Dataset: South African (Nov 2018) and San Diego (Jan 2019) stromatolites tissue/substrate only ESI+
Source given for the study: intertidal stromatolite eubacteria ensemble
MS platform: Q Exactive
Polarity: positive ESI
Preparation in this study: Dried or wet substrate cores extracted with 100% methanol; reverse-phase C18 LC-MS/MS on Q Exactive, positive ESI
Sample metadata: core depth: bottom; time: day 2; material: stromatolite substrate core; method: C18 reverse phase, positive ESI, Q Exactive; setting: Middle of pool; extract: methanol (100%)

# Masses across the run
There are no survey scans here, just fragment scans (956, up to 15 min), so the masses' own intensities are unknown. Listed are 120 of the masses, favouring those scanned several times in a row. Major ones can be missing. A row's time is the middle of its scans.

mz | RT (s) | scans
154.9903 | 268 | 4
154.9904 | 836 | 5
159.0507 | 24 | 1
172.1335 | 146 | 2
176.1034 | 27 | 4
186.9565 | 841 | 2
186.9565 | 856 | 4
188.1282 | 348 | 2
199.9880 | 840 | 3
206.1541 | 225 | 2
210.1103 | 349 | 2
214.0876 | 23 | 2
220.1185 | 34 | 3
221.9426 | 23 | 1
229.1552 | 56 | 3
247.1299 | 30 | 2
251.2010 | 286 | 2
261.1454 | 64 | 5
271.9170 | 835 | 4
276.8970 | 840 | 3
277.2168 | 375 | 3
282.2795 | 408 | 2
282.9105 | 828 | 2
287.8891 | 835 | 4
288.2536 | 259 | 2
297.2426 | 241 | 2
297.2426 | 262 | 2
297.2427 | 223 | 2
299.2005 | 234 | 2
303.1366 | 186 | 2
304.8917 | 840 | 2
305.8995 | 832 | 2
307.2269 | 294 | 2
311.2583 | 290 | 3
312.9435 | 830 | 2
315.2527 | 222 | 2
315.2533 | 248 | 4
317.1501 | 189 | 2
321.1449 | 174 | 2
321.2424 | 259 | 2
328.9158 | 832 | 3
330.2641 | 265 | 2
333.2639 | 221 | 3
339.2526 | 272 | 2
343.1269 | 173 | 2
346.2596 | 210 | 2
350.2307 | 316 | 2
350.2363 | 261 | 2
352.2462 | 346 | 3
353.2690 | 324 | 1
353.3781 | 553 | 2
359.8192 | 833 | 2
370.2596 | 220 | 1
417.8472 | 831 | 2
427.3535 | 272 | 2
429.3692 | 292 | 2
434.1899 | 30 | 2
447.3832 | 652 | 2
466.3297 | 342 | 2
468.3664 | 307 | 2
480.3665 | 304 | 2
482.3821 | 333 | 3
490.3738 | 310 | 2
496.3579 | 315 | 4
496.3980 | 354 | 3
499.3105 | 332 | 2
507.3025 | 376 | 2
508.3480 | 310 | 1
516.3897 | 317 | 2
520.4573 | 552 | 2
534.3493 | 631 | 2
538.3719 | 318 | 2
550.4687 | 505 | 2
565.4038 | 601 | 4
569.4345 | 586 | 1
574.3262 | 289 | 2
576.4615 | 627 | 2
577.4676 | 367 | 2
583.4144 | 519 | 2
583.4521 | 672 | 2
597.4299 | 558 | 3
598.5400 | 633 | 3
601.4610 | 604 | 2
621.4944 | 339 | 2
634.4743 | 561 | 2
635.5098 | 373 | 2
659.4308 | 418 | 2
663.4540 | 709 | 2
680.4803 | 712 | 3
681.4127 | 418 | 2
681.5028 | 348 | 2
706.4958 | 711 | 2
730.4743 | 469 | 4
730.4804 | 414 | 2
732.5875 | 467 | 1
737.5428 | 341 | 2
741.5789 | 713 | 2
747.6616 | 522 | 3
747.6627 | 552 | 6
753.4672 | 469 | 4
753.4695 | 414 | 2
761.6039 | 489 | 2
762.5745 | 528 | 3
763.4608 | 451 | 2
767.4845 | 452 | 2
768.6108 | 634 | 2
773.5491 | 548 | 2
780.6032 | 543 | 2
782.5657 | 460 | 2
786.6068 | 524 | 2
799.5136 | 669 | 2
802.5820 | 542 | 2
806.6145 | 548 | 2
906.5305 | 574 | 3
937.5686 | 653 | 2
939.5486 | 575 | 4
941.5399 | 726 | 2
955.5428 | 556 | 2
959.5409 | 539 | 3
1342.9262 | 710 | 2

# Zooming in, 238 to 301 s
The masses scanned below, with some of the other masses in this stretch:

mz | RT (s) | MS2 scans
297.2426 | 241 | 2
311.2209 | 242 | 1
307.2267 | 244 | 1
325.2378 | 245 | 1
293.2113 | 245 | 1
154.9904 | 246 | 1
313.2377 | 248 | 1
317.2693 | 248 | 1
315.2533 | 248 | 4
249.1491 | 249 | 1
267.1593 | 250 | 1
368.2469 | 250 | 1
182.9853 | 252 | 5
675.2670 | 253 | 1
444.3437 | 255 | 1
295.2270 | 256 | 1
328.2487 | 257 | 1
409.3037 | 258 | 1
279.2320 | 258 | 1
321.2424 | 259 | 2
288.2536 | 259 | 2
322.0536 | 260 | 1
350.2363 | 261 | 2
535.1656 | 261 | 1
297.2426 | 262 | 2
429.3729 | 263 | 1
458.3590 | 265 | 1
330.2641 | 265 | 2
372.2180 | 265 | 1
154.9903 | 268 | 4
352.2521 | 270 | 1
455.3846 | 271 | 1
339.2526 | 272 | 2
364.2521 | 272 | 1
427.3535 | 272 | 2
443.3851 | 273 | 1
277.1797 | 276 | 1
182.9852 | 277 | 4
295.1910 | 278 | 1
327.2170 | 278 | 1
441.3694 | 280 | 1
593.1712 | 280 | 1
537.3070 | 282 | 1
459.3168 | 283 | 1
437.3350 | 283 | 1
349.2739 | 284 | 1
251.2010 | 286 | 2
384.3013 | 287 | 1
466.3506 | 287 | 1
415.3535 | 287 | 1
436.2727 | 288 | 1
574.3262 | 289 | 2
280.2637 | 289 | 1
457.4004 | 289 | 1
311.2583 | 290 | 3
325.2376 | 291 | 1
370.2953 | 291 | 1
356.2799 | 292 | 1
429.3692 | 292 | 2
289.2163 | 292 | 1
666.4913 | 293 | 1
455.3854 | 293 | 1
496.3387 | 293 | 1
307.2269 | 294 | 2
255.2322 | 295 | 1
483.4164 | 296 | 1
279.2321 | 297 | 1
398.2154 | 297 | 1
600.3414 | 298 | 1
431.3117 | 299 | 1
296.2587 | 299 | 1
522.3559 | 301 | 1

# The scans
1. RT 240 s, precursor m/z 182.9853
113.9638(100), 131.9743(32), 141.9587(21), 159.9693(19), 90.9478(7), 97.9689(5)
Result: Reads as inorganic or metal-containing ion.

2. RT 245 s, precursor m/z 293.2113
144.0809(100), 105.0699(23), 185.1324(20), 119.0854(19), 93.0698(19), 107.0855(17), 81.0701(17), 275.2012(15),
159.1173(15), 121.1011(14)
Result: The ion is C18H29O3+.
Assigned peaks: 81.0701 C6H9+; 93.0698 C7H9+; 105.0699 C8H9+; 107.0855 C8H11+; 119.0854 C9H11+; 121.1011 C9H13+; 159.1173 C12H15+; 275.2012 C18H27O2+

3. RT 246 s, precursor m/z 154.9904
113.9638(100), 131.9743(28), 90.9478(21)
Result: Reads as inorganic or metal-containing ion.

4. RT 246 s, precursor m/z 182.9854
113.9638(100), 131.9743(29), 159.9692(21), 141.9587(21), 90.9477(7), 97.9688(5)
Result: Reads as inorganic or metal-containing ion.

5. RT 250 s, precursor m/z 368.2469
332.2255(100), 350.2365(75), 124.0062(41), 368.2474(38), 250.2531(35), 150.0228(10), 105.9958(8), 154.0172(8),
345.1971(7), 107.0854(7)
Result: Precursor loses H2O to 350.2365, 2 H2O to 332.2255. Low-mass fragments fit 107.0854 C8H11+. Tentative formulas, best first: C17H38NO5S+ 0.26. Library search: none.

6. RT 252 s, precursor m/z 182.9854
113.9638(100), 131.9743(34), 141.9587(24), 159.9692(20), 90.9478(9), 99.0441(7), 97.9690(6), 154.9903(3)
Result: Reads as inorganic or metal-containing ion.

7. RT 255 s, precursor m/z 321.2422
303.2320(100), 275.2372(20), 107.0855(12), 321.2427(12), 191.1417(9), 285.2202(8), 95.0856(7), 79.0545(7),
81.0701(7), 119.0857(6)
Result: Tentatively 12,15-Epoxy-13,14-dimethyloctadeca-12,14,16-trienoic acid, CC=Cc1oc(CCCCCCCCCCC(=O)O)c(C)c1C or a related isomer (C20H32O3, [M+H]+).
Assigned peaks: 79.0545 C6H7+; 81.0701 C6H9+; 95.0856 C7H11+; 107.0855 C8H11+; 119.0857 C9H11+; 275.2372 C19H31O+; 303.2320 C20H31O2+; 321.2427 C20H33O3+ precursor

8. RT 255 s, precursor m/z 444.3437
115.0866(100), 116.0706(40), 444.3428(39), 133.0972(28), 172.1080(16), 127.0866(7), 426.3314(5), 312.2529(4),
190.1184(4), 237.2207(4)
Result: Ion C23H46N3O5+, likely [M+H]+ of C23H45N3O5; structure open. Likely class: Carboxylic acids and derivatives.
Candidates for C23H45N3O5 [M+H]+, with the chance of each: CCCCCCCCCCCCCC(O)CC(=O)NCC(=O)NC(CCCN)C(=O)O (in silico): 21%; other: 79%
Assigned peaks: 115.0866 C5H11N2O+; 116.0706 C5H10NO2+; 127.0866 C6H11N2O+; 133.0972 C5H13N2O2+; 172.1080 C7H14N3O2+; 426.3314 C23H44N3O4+; 444.3428 C23H46N3O5+ precursor

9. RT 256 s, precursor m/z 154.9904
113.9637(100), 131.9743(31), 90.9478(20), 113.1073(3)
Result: Reads as inorganic or metal-containing ion.

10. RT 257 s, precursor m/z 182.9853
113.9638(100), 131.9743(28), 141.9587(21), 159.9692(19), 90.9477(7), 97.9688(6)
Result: Reads as inorganic or metal-containing ion.

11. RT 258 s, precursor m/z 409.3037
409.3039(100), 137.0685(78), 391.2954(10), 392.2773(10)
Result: Ion C21H42N2NaO4+, likely [M+Na]+ of C21H42N2O4; structure open.
Assigned peaks: 137.0685 C5H10N2NaO+; 392.2773 C21H39NNaO4+; 409.3039 C21H42N2NaO4+ precursor

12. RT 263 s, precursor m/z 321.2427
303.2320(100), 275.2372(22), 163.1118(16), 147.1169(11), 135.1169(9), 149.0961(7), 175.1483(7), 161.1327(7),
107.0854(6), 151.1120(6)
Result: Tentatively 12,15-Epoxy-13,14-dimethyloctadeca-12,14,16-trienoic acid, CC=Cc1oc(CCCCCCCCCCC(=O)O)c(C)c1C or a related isomer (C20H32O3, [M+H]+).
Assigned peaks: 107.0854 C8H11+; 135.1169 C10H15+; 147.1169 C11H15+; 149.0961 C10H13O+; 151.1120 C10H15O+; 161.1327 C12H17+; 163.1118 C11H15O+; 175.1483 C13H19+; 275.2372 C19H31O+; 303.2320 C20H31O2+

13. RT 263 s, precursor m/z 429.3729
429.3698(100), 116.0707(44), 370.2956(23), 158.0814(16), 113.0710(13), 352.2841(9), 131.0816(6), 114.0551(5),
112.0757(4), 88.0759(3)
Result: Low-mass fragments fit 158.0814 C7H12NO3+, 131.0816 C5H11N2O2+, 116.0707 C5H10NO2+, 114.0551 C5H8NO2+, 113.0710 C5H9N2O+, 112.0757 C6H10NO+, 88.0759 C4H10NO+. No formula scored well. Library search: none.

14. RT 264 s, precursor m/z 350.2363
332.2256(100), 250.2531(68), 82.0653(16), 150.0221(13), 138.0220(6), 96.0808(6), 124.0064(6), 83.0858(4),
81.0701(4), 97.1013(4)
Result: Ion C17H36NO4S+, likely [M+H]+ of C17H35NO4S; structure open.
Assigned peaks: 82.0653 C5H8N+; 96.0808 C6H10N+; 124.0064 C2H6NO3S+; 138.0220 C3H8NO3S+; 150.0221 C4H8NO3S+; 250.2531 C17H32N+; 332.2256 C17H34NO3S+

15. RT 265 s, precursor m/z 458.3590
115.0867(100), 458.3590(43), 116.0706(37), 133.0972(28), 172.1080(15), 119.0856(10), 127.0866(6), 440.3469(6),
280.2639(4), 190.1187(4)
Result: Ion C24H48N3O5+, likely [M+H]+ of C24H47N3O5; structure open. Likely class: Carboxylic acids and derivatives.
Candidates for C24H47N3O5 [M+H]+, with the chance of each: CCCCCCCCCCCCCCC(O)CC(=O)NCC(=O)NC(CCCN)C(=O)O (in silico): 22%; other: 78%
Assigned peaks: 115.0867 C5H11N2O+; 116.0706 C5H10NO2+; 119.0856 C9H11+; 127.0866 C6H11N2O+; 133.0972 C5H13N2O2+; 172.1080 C7H14N3O2+; 190.1187 C7H16N3O3+; 280.2639 C18H34NO+; 458.3590 C24H48N3O5+ precursor

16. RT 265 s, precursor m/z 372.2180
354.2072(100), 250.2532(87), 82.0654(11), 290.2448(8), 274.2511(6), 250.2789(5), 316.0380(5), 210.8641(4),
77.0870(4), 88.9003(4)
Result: Appears at about the same time as scan 14, and the two masses fit one molecule, C17H35NO4S, as [M+H]+ there and [M+Na]+ here. That would make the ion C17H35NNaO4S+.
Assigned peaks: 82.0654 C5H8N+; 274.2511 C17H33NNa+; 290.2448 C17H33NNaO+; 354.2072 C17H33NNaO3S+

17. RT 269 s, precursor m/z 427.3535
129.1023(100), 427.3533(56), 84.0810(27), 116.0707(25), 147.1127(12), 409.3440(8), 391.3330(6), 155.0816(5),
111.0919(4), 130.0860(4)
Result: Tentatively the lipid FA 18:1;O amide of lysine (C24H46N2O4, [M+H]+).
Assigned peaks: 84.0810 C5H10N+; 116.0707 C5H10NO2+; 129.1023 C6H13N2O+; 147.1127 C6H15N2O2+; 155.0816 C7H11N2O2+; 391.3330 C24H43N2O2+; 409.3440 C24H45N2O3+; 427.3533 C24H47N2O4+ precursor

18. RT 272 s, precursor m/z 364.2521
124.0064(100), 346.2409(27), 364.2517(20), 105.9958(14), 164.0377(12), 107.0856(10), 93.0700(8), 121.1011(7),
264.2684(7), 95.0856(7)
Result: Level 4: C18H37NO4S | [M+H]+.
Assigned peaks: 93.0700 C7H9+; 95.0856 C7H11+; 105.9958 C2H4NO2S+; 107.0856 C8H11+; 121.1011 C9H13+; 124.0064 C2H6NO3S+; 164.0377 C5H10NO3S+; 264.2684 C18H34N+; 346.2409 C18H36NO3S+; 364.2517 C18H38NO4S+ precursor

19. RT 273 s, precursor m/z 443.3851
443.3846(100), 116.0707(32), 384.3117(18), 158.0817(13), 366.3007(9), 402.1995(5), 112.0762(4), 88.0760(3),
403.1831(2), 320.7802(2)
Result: Precursor loses C3H9N to 384.3117. Tentative formulas, best first: C25H51N2O4+ 0.87. If right, neutral C25H50N2O4, [M+H]+. Assuming C25H51N2O4+: peaks explained: 384.3117 C22H42NO4+, 366.3007 C22H40NO3+, 158.0817 C7H12NO3+, 116.0707 C5H10NO2+, 112.0762 C6H10NO+, 88.0760 C4H10NO+. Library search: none.

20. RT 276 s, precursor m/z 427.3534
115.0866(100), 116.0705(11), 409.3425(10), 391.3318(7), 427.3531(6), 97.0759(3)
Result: Ion C24H47N2O4+, likely [M+H]+ of C24H46N2O4; structure open.
Assigned peaks: 115.0866 C5H11N2O+; 116.0705 C5H10NO2+; 391.3318 C24H43N2O2+; 409.3425 C24H45N2O3+; 427.3531 C24H47N2O4+ precursor

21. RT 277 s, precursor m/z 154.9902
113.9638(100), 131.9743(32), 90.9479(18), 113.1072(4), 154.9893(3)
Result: Reads as inorganic or metal-containing ion.

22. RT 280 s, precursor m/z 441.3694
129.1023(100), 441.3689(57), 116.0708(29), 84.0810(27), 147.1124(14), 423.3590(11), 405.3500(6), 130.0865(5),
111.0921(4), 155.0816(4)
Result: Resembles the [M+H]+ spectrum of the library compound (CCCCCCCCCCCCCCC(=O)NC(CCCCN)C(=O)O, m/z 371.3268); the precursor differs by +C4H6O. That gives C25H48N2O4 ([M+H]+). The formula is firmer than the structure.
Assigned peaks: 84.0810 C5H10N+; 129.1023 C6H13N2O+; 130.0865 C6H12NO2+; 147.1124 C6H15N2O2+; 423.3590 C25H47N2O3+; 441.3689 C25H49N2O4+ precursor

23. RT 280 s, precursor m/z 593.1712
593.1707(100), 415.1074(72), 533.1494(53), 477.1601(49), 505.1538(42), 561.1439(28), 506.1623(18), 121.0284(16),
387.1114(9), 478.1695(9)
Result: Precursor loses CH4O to 561.1439, C2H4O2 to 533.1494. Tentative formulas, best first: C37H25N2O6+ 0.08. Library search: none.

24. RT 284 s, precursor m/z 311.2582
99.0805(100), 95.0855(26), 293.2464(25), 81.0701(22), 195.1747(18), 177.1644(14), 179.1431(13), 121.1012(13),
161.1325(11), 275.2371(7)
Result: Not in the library, but it fragments like FA 18:2;O offset by +14.0157 = +CH2. Formula C19H34O3, [M+H]+. The formula is firmer than the structure.
Assigned peaks: 95.0855 C7H11+; 99.0805 C6H11O+; 121.1012 C9H13+; 161.1325 C12H17+; 177.1644 C13H21+; 179.1431 C12H19O+; 195.1747 C13H23O+; 275.2371 C19H31O+

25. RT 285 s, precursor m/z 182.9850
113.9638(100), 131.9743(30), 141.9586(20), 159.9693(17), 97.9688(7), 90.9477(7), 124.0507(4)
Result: Reads as inorganic or metal-containing ion.

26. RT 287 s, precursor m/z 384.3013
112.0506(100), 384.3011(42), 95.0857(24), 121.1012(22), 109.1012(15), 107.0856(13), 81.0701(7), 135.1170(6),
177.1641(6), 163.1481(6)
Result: Ion C24H38N3O+, likely [M+H]+ of C24H37N3O; structure open.
Assigned peaks: 81.0701 C6H9+; 95.0857 C7H11+; 107.0856 C8H11+; 109.1012 C8H13+; 112.0506 C4H6N3O+; 121.1012 C9H13+; 135.1170 C10H15+; 163.1481 C12H19+; 177.1641 C13H21+; 384.3011 C24H38N3O+ precursor

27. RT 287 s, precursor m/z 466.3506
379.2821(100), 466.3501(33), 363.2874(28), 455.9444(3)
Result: Ion formula probably C25H49NNaO5+.
Assigned peaks: 363.2874 C21H40NaO3+; 379.2821 C21H40NaO4+; 466.3501 C25H49NNaO5+ precursor

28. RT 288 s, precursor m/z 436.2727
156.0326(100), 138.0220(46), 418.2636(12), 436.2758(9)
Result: Ion formula probably C21H42NO6S+.
Assigned peaks: 138.0220 C3H8NO3S+; 156.0326 C3H10NO4S+; 418.2636 C21H40NO5S+; 436.2758 C21H42NO6S+ precursor

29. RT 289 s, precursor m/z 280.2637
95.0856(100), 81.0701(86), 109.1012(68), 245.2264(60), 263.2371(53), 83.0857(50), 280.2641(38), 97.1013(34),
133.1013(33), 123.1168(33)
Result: The ion is C18H34NO+. Possibly formed in the source.
Assigned peaks: 81.0701 C6H9+; 83.0857 C6H11+; 95.0856 C7H11+; 97.1013 C7H13+; 109.1012 C8H13+; 123.1168 C9H15+; 133.1013 C10H13+; 245.2264 C18H29+; 263.2371 C18H31O+; 280.2641 C18H34NO+ precursor

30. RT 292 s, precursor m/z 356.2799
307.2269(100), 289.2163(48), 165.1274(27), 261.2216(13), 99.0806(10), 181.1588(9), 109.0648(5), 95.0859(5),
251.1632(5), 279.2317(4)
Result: The ion is C20H38NO4+.
Assigned peaks: 95.0859 C7H11+; 99.0806 C6H11O+; 109.0648 C7H9O+; 165.1274 C11H17O+; 181.1588 C12H21O+; 261.2216 C18H29O+; 279.2317 C18H31O2+; 289.2163 C19H29O2+; 307.2269 C19H31O3+

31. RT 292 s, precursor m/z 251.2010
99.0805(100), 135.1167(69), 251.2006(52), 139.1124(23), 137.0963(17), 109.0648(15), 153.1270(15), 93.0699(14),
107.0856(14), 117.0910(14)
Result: The ion is C16H27O2+.
Assigned peaks: 93.0699 C7H9+; 99.0805 C6H11O+; 107.0856 C8H11+; 109.0648 C7H9O+; 117.0910 C6H13O2+; 135.1167 C10H15+; 137.0963 C9H13O+; 139.1124 C9H15O+; 153.1270 C10H17O+; 251.2006 C16H27O2+ precursor

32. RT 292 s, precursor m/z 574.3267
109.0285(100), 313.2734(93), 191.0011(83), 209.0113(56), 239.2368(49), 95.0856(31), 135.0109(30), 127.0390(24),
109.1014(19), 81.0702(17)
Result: Likely the lipid SQMG 16:0 (C25H48O11S, [M+NH4]+).
Assigned peaks: 81.0702 C6H9+; 95.0856 C7H11+; 109.0285 C6H5O2+; 109.1014 C8H13+; 127.0390 C6H7O3+; 135.0109 C4H7O3S+; 191.0011 C6H7O5S+; 209.0113 C6H9O6S+; 239.2368 C16H31O+; 313.2734 C19H37O3+

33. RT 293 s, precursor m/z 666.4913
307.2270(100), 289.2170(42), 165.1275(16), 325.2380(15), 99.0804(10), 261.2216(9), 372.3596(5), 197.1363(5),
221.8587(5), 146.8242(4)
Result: Low-mass fragments fit 165.1275 C11H17O+, 99.0804 C6H11O+. Tentative formulas, best first: C36H69NNaO8+ 0.18. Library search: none.

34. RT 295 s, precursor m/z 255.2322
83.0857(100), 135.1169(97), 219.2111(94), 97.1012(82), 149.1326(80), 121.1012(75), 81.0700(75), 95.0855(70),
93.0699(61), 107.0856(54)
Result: The ion is C16H31O2+. Likely class: Fatty Acyls.
Assigned peaks: 81.0700 C6H9+; 83.0857 C6H11+; 93.0699 C7H9+; 95.0855 C7H11+; 97.1012 C7H13+; 107.0856 C8H11+; 121.1012 C9H13+; 135.1169 C10H15+; 219.2111 C16H27+

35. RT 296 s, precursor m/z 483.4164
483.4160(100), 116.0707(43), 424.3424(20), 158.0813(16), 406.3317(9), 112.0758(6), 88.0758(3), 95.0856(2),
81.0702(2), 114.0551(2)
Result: Ion formula probably C28H55N2O4+. Likely class: Carboxylic acids and derivatives.
Assigned peaks: 81.0702 C6H9+; 88.0758 C4H10NO+; 95.0856 C7H11+; 112.0758 C6H10NO+; 116.0707 C5H10NO2+; 158.0813 C7H12NO3+; 406.3317 C25H44NO3+; 424.3424 C25H46NO4+; 483.4160 C28H55N2O4+ precursor

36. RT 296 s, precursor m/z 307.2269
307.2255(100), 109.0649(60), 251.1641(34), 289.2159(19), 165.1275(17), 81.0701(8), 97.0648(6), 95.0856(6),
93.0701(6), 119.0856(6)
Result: The ion is C19H31O3+.
Assigned peaks: 81.0701 C6H9+; 93.0701 C7H9+; 95.0856 C7H11+; 97.0648 C6H9O+; 109.0649 C7H9O+; 119.0856 C9H11+; 165.1275 C11H17O+; 251.1641 C15H23O3+; 289.2159 C19H29O2+; 307.2255 C19H31O3+ precursor

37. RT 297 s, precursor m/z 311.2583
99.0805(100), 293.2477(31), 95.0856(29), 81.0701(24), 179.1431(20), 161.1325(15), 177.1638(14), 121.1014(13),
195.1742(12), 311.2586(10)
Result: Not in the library, but it fragments like FA 18:2;O offset by +14.0157 = +CH2. Formula C19H34O3, [M+H]+. Probably one more CH2 (methylated form or homolog); the site is not known. The link is tentative.
Assigned peaks: 81.0701 C6H9+; 95.0856 C7H11+; 99.0805 C6H11O+; 121.1014 C9H13+; 161.1325 C12H17+; 177.1638 C13H21+; 179.1431 C12H19O+; 195.1742 C13H23O+; 293.2477 C19H33O2+; 311.2586 C19H35O3+ precursor

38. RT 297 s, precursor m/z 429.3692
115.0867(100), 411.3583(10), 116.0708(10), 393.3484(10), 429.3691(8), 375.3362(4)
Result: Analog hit: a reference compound | CCCCCCCCCCCCCCCCCC(=O)NC(CCCN)C(=O)O | [M+H]+ | delta +30.0106 | +CH2O. Likely C24H48N2O4, observed as [M+H]+. The formula is firmer than the structure.
Assigned peaks: 115.0867 C5H11N2O+; 116.0708 C5H10NO2+; 393.3484 C24H45N2O2+; 411.3583 C24H47N2O3+; 429.3691 C24H49N2O4+ precursor

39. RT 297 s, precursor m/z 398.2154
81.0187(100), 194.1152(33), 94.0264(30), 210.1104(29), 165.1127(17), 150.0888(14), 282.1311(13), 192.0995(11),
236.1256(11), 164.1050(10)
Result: Tentative formulas, best first: C18H33NNaO7+ 0.25. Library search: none.

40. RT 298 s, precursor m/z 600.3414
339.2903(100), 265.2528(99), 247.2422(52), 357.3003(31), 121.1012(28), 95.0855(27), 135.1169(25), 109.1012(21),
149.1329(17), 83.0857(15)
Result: Tentatively the lipid SQMG 18:1 (C27H50O11S, [M+NH4]+).
Assigned peaks: 83.0857 C6H11+; 95.0855 C7H11+; 109.1012 C8H13+; 121.1012 C9H13+; 135.1169 C10H15+; 149.1329 C11H17+; 247.2422 C18H31+; 265.2528 C18H33O+; 339.2903 C21H39O3+; 357.3003 C21H41O4+

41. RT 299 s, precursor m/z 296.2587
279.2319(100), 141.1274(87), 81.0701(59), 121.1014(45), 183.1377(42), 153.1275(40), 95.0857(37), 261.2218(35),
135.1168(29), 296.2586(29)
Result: The ion is C18H34NO2+.
Assigned peaks: 81.0701 C6H9+; 95.0857 C7H11+; 121.1014 C9H13+; 135.1168 C10H15+; 141.1274 C9H17O+; 153.1275 C10H17O+; 183.1377 C11H19O2+; 261.2218 C18H29O+; 279.2319 C18H31O2+; 296.2586 C18H34NO2+ precursor

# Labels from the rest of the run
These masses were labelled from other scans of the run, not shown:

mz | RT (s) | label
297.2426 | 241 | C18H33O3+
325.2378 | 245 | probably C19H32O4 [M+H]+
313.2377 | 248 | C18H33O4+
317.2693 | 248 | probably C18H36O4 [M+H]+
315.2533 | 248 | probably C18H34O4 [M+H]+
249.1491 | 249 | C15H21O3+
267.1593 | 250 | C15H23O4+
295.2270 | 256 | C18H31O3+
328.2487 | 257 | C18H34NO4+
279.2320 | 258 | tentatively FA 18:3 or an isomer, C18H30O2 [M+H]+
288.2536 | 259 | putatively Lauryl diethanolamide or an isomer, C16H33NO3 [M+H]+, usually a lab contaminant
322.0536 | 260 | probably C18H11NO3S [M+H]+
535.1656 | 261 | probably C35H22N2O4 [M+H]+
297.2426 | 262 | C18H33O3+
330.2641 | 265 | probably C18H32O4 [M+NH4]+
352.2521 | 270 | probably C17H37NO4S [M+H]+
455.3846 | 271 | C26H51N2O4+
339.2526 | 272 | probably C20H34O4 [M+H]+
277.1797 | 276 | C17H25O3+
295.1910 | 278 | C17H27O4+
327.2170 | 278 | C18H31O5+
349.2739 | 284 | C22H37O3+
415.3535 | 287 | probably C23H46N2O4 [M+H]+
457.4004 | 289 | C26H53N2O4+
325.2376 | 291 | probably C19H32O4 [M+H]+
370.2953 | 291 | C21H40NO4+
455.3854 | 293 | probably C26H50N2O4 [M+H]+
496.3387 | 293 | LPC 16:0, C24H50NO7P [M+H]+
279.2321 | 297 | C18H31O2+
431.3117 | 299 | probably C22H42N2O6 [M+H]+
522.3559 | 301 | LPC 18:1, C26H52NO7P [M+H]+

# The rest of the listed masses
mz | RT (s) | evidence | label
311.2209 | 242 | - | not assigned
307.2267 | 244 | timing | probably [M+H-H2O]+ of the molecule that gives 325.2378 (C19H32O4)
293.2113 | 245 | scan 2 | C18H29O3+
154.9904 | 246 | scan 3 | probably an inorganic or metal-containing ion
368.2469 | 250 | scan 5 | not assigned
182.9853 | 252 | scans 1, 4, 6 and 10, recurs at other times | probably an inorganic or metal-containing ion (perhaps background, or a peak's tail)
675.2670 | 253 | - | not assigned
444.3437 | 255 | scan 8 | probably C23H45N3O5 [M+H]+
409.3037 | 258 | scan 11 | probably C21H42N2O4 [M+Na]+
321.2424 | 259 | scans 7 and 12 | tentatively 12,15-Epoxy-13,14-dimethyloctadeca-12,14,16-trienoic acid or an isomer, C20H32O3 [M+H]+
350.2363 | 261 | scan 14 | probably C17H35NO4S [M+H]+
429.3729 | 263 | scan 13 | not assigned
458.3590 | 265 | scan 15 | probably C24H47N3O5 [M+H]+
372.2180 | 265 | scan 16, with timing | probably [M+Na]+ of the molecule that gives 350.2363 (C17H35NO4S)
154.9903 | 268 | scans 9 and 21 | probably an inorganic or metal-containing ion
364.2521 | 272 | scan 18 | probably C18H37NO4S [M+H]+
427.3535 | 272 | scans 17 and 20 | tentatively FA 18:1;O amide of lysine, C24H46N2O4 [M+H]+
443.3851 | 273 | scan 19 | not assigned
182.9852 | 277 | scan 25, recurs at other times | probably an inorganic or metal-containing ion (perhaps background, or a peak's tail)
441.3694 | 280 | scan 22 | probably C25H48N2O4 [M+H]+
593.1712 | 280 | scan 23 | not assigned
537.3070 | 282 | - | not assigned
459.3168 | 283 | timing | probably [M+2Na-H]+ of the molecule that gives 415.3535 (C23H46N2O4)
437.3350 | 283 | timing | probably [M+Na]+ of the molecule that gives 415.3535 (C23H46N2O4)
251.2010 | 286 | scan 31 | C16H27O2+
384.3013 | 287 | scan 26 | probably C24H37N3O [M+H]+
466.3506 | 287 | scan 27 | tentatively C25H49NNaO5+
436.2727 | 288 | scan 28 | tentatively C21H42NO6S+
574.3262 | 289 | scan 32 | likely SQMG 16:0, C25H48O11S [M+NH4]+
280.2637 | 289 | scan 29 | C18H34NO+
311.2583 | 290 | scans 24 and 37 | probably C19H34O3 [M+H]+
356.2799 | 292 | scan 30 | C20H38NO4+
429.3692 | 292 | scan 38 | probably C24H48N2O4 [M+H]+
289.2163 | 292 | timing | probably [M+H-2H2O]+ of the molecule that gives 325.2376 (C19H32O4)
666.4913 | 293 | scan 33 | not assigned
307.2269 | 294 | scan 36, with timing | probably [M+H-H2O]+ of the molecule that gives 325.2376 (C19H32O4)
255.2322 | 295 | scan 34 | C16H31O2+
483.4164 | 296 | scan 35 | tentatively C28H55N2O4+
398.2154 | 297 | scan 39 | not assigned
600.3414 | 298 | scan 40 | tentatively SQMG 18:1, C27H50O11S [M+NH4]+
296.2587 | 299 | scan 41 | C18H34NO2+

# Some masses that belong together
- At 245 s, 2 masses probably come from one molecule, C19H32O4: 325.2378 [M+H]+ and 307.2267 [M+H-H2O]+.
- At 261 s, 2 masses probably come from one molecule, C17H35NO4S: 350.2363 [M+H]+ and 372.2180 [M+Na]+.
- At 287 s, 3 masses probably come from one molecule, C23H46N2O4: 415.3535 [M+H]+, 437.3350 [M+Na]+ and 459.3168 [M+2Na-H]+.
- At 291 s, 3 masses probably come from one molecule, C19H32O4: 325.2376 [M+H]+, 307.2269 [M+H-H2O]+ and 289.2163 [M+H-2H2O]+.